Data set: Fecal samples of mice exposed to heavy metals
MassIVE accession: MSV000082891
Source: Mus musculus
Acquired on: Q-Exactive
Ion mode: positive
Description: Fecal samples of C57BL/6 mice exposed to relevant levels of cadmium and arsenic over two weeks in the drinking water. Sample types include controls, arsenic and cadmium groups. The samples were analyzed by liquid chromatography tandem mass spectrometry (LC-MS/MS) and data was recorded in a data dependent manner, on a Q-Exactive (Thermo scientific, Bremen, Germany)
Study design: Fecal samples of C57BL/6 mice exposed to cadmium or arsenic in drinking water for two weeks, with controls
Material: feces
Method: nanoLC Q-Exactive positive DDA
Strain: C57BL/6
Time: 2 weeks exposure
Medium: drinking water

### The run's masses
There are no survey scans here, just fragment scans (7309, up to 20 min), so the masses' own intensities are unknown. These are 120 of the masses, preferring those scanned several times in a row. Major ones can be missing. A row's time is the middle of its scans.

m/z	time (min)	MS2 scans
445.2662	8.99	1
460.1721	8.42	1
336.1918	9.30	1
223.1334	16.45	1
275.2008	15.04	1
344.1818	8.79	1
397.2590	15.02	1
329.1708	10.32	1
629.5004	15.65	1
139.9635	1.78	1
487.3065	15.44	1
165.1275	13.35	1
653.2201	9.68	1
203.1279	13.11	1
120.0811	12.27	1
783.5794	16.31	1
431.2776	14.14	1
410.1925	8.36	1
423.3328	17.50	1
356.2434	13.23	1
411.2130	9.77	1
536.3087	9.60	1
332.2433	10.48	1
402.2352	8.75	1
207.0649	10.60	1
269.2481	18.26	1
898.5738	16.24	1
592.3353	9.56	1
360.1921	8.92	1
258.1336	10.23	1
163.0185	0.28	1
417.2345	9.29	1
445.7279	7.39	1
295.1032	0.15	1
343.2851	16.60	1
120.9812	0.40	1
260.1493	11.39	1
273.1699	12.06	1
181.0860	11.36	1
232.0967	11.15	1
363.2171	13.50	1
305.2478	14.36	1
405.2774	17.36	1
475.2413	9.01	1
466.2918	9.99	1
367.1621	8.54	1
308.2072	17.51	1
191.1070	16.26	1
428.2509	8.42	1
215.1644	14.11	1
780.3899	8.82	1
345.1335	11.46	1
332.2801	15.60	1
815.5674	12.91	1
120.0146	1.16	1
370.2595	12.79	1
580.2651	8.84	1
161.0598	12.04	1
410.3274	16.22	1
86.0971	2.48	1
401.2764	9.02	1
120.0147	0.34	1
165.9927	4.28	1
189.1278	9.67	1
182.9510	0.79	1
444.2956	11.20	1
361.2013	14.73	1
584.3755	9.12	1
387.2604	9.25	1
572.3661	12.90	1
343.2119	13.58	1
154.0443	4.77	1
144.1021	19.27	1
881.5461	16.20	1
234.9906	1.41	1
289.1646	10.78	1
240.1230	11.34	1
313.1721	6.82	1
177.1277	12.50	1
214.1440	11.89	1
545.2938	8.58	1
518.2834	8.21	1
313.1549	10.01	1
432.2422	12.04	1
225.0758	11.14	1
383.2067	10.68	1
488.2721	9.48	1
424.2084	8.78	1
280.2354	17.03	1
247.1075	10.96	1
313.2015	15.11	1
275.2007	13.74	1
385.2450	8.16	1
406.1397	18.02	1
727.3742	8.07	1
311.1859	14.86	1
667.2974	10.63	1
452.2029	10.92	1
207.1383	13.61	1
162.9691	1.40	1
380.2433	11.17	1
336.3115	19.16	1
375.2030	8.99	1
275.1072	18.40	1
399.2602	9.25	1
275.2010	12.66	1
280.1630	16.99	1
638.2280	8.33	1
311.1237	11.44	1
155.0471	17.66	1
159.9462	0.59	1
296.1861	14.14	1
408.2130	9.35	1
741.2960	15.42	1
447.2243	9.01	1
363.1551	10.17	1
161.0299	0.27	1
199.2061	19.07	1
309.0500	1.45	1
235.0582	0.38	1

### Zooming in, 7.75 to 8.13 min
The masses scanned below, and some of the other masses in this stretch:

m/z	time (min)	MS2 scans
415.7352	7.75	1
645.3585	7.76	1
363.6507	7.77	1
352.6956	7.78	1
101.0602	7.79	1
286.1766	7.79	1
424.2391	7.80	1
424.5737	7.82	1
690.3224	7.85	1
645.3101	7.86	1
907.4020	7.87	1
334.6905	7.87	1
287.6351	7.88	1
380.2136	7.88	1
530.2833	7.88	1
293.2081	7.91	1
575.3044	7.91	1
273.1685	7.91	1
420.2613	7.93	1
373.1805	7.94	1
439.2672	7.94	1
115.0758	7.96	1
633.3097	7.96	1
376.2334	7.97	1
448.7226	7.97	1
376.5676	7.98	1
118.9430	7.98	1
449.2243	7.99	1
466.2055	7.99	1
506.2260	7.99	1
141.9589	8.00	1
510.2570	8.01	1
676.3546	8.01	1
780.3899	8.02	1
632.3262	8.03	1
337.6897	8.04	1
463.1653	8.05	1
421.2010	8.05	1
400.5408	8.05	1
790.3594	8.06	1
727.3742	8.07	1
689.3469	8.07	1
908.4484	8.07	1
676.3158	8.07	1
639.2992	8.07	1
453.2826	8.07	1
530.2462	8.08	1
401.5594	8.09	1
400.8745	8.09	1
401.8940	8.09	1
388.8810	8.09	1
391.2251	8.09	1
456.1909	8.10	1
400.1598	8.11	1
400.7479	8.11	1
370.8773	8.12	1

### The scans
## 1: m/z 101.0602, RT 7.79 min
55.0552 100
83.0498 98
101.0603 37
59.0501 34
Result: Ion C5H9O2+, likely [M+H]+ of C5H8O2; structure open. Class: Lactones.
Candidates for C5H8O2 [M+H]+, with the chance of each: 5-valerolactone, O=C1CCCCO1: 0.48 | pent-2-enoic acid, CCC=CC(=O)O: 0.09 | 4-ethyloxetan-2-one, CCC1CC(=O)O1: 0.05 | something else: 0.38

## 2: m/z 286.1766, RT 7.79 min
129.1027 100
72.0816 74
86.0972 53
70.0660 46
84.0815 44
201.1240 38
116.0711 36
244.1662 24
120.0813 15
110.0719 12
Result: Ion C13H24N3O4+, likely [M+H]+ of C13H23N3O4; structure open.

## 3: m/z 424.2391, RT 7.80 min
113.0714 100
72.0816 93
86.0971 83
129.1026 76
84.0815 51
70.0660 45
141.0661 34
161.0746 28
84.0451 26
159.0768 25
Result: Small ions: 113.0714 C5H9N2O+, 86.0971 C5H12N+, 84.0815 C5H10N+, 72.0816 C4H10N+, 70.0660 C4H8N+.

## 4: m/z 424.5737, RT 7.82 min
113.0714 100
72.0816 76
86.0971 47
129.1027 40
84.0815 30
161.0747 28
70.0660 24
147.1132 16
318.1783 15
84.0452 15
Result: Small ions: 113.0714 C5H9N2O+, 86.0971 C5H12N+, 84.0815 C5H10N+, 72.0816 C4H10N+, 70.0660 C4H8N+.

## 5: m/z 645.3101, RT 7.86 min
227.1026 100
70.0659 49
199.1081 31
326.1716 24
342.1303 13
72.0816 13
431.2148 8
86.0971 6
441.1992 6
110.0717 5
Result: Ion C27H45N6O12+, likely [M+H]+ of C27H44N6O12; structure open. Class: Polypeptides.

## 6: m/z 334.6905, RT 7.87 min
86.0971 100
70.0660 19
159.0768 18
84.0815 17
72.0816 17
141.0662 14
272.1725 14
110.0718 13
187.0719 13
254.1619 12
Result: Small ions: 110.0718 C5H8N3+, 86.0971 C5H12N+, 84.0815 C5H10N+, 72.0816 C4H10N+, 70.0660 C4H8N+.

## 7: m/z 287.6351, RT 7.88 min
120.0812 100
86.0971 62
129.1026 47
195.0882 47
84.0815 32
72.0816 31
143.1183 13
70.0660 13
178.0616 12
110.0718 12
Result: Small ions: 86.0971 C5H12N+, 84.0815 C5H10N+, 72.0816 C4H10N+, 70.0660 C4H8N+.

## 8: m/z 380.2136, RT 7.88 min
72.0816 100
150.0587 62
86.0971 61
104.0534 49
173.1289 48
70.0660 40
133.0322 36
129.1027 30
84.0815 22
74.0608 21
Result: Small ions: 86.0971 C5H12N+, 84.0815 C5H10N+, 74.0608 C3H8NO+, 72.0816 C4H10N+, 70.0660 C4H8N+.

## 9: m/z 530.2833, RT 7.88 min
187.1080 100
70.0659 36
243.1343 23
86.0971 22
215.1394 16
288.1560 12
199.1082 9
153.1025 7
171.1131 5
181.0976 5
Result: The ion is C23H40N5O9+.

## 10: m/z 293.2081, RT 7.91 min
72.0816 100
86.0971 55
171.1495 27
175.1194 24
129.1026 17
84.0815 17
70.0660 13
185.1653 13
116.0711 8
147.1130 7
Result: Small ions: 116.0711 C5H10NO2+, 86.0971 C5H12N+, 84.0815 C5H10N+, 72.0816 C4H10N+, 70.0660 C4H8N+. Formula candidates: C13H29N2O5+, score 0.19.

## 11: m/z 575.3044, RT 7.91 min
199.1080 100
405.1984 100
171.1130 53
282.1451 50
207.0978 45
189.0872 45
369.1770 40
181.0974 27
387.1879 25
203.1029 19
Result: Unknown.

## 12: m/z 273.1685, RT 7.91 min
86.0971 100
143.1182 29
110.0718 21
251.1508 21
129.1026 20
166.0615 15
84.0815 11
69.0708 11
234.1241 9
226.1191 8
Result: Small ions: 110.0718 C5H8N3+, 86.0971 C5H12N+, 84.0815 C5H10N+, 69.0708 C5H9+.

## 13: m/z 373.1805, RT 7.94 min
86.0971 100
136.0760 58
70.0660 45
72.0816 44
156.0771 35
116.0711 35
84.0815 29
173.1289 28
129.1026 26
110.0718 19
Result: Small ions: 156.0771 C6H10N3O2+, 116.0711 C5H10NO2+, 86.0971 C5H12N+, 72.0816 C4H10N+, 70.0660 C4H8N+.

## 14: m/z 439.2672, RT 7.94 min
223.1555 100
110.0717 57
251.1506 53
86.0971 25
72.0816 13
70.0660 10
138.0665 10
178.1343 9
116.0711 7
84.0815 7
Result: Ion C20H35N6O5+, likely [M+H]+ of C20H34N6O5; structure open. Class: Polypeptides.

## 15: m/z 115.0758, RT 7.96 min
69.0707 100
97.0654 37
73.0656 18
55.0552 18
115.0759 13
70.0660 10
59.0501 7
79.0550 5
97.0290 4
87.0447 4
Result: Ion C6H11O2+, likely [M+H]+ of C6H10O2; structure open. Class: Lactones.

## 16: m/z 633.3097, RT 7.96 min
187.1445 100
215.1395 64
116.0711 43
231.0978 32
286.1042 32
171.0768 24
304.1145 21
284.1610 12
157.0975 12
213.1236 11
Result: Small ions: 171.0768 C7H11N2O3+, 116.0711 C5H10NO2+.

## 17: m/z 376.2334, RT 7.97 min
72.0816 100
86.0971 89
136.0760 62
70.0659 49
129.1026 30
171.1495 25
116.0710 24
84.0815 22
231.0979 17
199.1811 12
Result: Small ions: 116.0710 C5H10NO2+, 86.0971 C5H12N+, 84.0815 C5H10N+, 72.0816 C4H10N+, 70.0659 C4H8N+.

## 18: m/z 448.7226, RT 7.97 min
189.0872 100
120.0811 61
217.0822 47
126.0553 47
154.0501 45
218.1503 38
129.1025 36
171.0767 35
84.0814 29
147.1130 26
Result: Small ions: 171.0767 C7H11N2O3+, 147.1130 C6H15N2O2+, 120.0811 C8H10N+, 84.0814 C5H10N+.

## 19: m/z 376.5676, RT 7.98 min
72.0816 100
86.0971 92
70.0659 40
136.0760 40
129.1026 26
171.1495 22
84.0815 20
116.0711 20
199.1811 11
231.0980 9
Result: Small ions: 116.0711 C5H10NO2+, 86.0971 C5H12N+, 84.0815 C5H10N+, 72.0816 C4H10N+, 70.0659 C4H8N+.

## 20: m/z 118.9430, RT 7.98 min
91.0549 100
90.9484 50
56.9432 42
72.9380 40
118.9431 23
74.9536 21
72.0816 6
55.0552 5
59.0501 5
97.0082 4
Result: Reads as iron adduct ion (FeCH3O3+).

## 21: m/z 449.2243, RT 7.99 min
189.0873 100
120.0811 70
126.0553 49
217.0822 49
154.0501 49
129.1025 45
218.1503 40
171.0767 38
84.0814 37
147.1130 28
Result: Small ions: 171.0767 C7H11N2O3+, 147.1130 C6H15N2O2+, 120.0811 C8H10N+, 84.0814 C5H10N+. Formula candidates: C18H33N4O9+, score 0.20.

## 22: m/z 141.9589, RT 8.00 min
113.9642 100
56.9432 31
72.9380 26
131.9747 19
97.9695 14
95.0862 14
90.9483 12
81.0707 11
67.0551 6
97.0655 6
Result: Reads as iron adduct ion (FeC3H4NO2+).

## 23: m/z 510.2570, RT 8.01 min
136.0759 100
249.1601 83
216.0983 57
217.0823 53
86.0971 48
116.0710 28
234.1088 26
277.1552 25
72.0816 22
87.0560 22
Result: Best ion formula, uncertain: C23H36N5O8+.

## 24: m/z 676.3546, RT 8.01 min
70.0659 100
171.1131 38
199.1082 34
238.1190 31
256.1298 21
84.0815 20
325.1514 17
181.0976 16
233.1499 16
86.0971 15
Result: Small ions: 86.0971 C5H12N+, 84.0815 C5H10N+, 70.0659 C4H8N+.

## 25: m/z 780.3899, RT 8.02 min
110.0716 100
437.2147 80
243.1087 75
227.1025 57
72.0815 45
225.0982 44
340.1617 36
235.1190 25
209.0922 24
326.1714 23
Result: Best ion formula, uncertain: C34H54N9O12+.
Candidates for C34H53N9O12 [M+H]+, with the chance of each: CC(=O)NC(C(=O)NC(C(=O)NC(C(=O)N1CCCC1C(=O)N1CCCC1C(=O)NC(Cc1cnc[nH]1)C(=O)NC(CO)C(=O)O)C(C)C)C(C)O)C(C)O (in silico): 0.16 | something else: 0.84

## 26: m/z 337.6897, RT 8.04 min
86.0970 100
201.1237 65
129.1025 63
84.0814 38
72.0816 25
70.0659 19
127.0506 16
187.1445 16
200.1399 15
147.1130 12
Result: Small ions: 127.0506 C5H7N2O2+, 86.0970 C5H12N+, 84.0814 C5H10N+, 72.0816 C4H10N+, 70.0659 C4H8N+.

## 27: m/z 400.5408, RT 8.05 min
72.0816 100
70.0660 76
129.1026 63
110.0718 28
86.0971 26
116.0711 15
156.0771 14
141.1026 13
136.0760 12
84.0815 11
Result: Small ions: 116.0711 C5H10NO2+, 110.0718 C5H8N3+, 86.0971 C5H12N+, 72.0816 C4H10N+, 70.0660 C4H8N+.

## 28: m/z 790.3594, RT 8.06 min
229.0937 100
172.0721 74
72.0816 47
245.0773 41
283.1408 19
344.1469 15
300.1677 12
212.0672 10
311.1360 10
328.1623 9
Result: Small ions: 172.0721 C6H10N3O3+, 72.0816 C4H10N+.

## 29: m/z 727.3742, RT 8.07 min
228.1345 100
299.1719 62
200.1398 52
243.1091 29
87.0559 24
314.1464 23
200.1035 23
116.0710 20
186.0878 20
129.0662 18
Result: Small ions: 129.0662 C5H9N2O2+, 116.0710 C5H10NO2+, 87.0559 C3H7N2O+.

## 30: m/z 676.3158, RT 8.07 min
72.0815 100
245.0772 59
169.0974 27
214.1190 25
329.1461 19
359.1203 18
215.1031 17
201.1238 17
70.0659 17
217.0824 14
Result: Ion C27H46N7O13+, likely [M+H]+ of C27H45N7O13; structure open.

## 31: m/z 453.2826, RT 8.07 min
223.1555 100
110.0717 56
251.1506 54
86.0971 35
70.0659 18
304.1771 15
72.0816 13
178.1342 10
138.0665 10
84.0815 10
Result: Small ions: 138.0665 C6H8N3O+, 110.0717 C5H8N3+, 86.0971 C5H12N+, 72.0816 C4H10N+, 70.0659 C4H8N+. Formula candidates: C21H37N6O5+, score 0.13.

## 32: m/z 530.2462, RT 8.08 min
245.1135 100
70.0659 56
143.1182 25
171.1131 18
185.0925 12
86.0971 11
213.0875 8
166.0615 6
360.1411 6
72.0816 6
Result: Ion C22H36N5O10+, likely [M+H]+ of C22H35N5O10; structure open. Class: Polypeptides.

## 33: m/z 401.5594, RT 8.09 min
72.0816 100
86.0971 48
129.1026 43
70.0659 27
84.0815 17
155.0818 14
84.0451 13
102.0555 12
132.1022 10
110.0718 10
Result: Small ions: 86.0971 C5H12N+, 84.0815 C5H10N+, 84.0451 C4H6NO+, 72.0816 C4H10N+, 70.0659 C4H8N+.

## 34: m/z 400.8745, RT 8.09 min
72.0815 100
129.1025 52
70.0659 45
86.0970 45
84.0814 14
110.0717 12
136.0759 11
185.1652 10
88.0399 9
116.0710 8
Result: Small ions: 110.0717 C5H8N3+, 86.0970 C5H12N+, 84.0814 C5H10N+, 72.0815 C4H10N+, 70.0659 C4H8N+.

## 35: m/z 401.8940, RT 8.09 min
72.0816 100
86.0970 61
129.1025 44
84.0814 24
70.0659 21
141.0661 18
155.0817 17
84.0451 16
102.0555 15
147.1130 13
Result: Small ions: 141.0661 C6H9N2O2+, 86.0970 C5H12N+, 84.0814 C5H10N+, 72.0816 C4H10N+, 70.0659 C4H8N+.

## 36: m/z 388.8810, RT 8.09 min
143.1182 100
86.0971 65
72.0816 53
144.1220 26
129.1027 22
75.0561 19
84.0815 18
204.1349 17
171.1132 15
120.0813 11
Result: Small ions: 120.0813 C8H10N+, 86.0971 C5H12N+, 84.0815 C5H10N+, 75.0561 C2H7N2O+, 72.0816 C4H10N+.

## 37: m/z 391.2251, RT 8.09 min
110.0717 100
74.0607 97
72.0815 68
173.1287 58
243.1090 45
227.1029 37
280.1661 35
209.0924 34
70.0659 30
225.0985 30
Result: Small ions: 110.0717 C5H8N3+, 74.0607 C3H8NO+, 72.0815 C4H10N+, 70.0659 C4H8N+.

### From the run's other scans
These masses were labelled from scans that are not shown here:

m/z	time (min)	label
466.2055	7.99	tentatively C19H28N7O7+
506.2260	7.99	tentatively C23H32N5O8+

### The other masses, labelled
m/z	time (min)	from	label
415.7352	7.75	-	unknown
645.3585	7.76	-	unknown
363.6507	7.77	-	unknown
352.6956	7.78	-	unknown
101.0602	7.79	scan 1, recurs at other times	probably C5H8O2 [M+H]+ (perhaps background, or a peak's tail)
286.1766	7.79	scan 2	probably C13H23N3O4 [M+H]+
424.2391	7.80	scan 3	unknown
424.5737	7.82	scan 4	unknown
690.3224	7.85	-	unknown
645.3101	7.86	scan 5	probably C27H44N6O12 [M+H]+
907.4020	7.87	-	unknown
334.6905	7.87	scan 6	unknown
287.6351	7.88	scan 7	unknown
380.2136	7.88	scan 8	unknown
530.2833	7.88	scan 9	C23H40N5O9+
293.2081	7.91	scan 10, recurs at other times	unknown (perhaps background, or a peak's tail)
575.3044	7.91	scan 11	unknown
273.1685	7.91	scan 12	unknown
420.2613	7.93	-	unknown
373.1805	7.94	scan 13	unknown
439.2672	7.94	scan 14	probably C20H34N6O5 [M+H]+
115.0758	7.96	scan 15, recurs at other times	probably C6H10O2 [M+H]+ (perhaps background, or a peak's tail)
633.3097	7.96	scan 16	unknown
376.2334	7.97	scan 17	unknown
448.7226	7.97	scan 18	unknown
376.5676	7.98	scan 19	unknown
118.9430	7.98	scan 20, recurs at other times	probably an iron adduct ion (perhaps background, or a peak's tail)
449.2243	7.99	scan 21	unknown
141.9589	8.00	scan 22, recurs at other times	probably an iron adduct ion (perhaps background, or a peak's tail)
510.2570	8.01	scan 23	tentatively C23H36N5O8+
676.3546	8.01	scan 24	unknown
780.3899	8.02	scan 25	tentatively C34H54N9O12+
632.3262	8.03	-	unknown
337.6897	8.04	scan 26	unknown
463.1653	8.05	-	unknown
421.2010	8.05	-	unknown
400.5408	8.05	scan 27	unknown
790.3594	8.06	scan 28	unknown
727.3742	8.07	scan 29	unknown
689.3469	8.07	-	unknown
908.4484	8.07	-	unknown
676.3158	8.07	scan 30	probably C27H45N7O13 [M+H]+
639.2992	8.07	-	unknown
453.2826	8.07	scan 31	unknown
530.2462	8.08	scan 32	probably C22H35N5O10 [M+H]+
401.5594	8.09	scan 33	unknown
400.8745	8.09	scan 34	unknown
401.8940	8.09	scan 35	unknown
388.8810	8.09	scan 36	unknown
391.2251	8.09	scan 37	unknown
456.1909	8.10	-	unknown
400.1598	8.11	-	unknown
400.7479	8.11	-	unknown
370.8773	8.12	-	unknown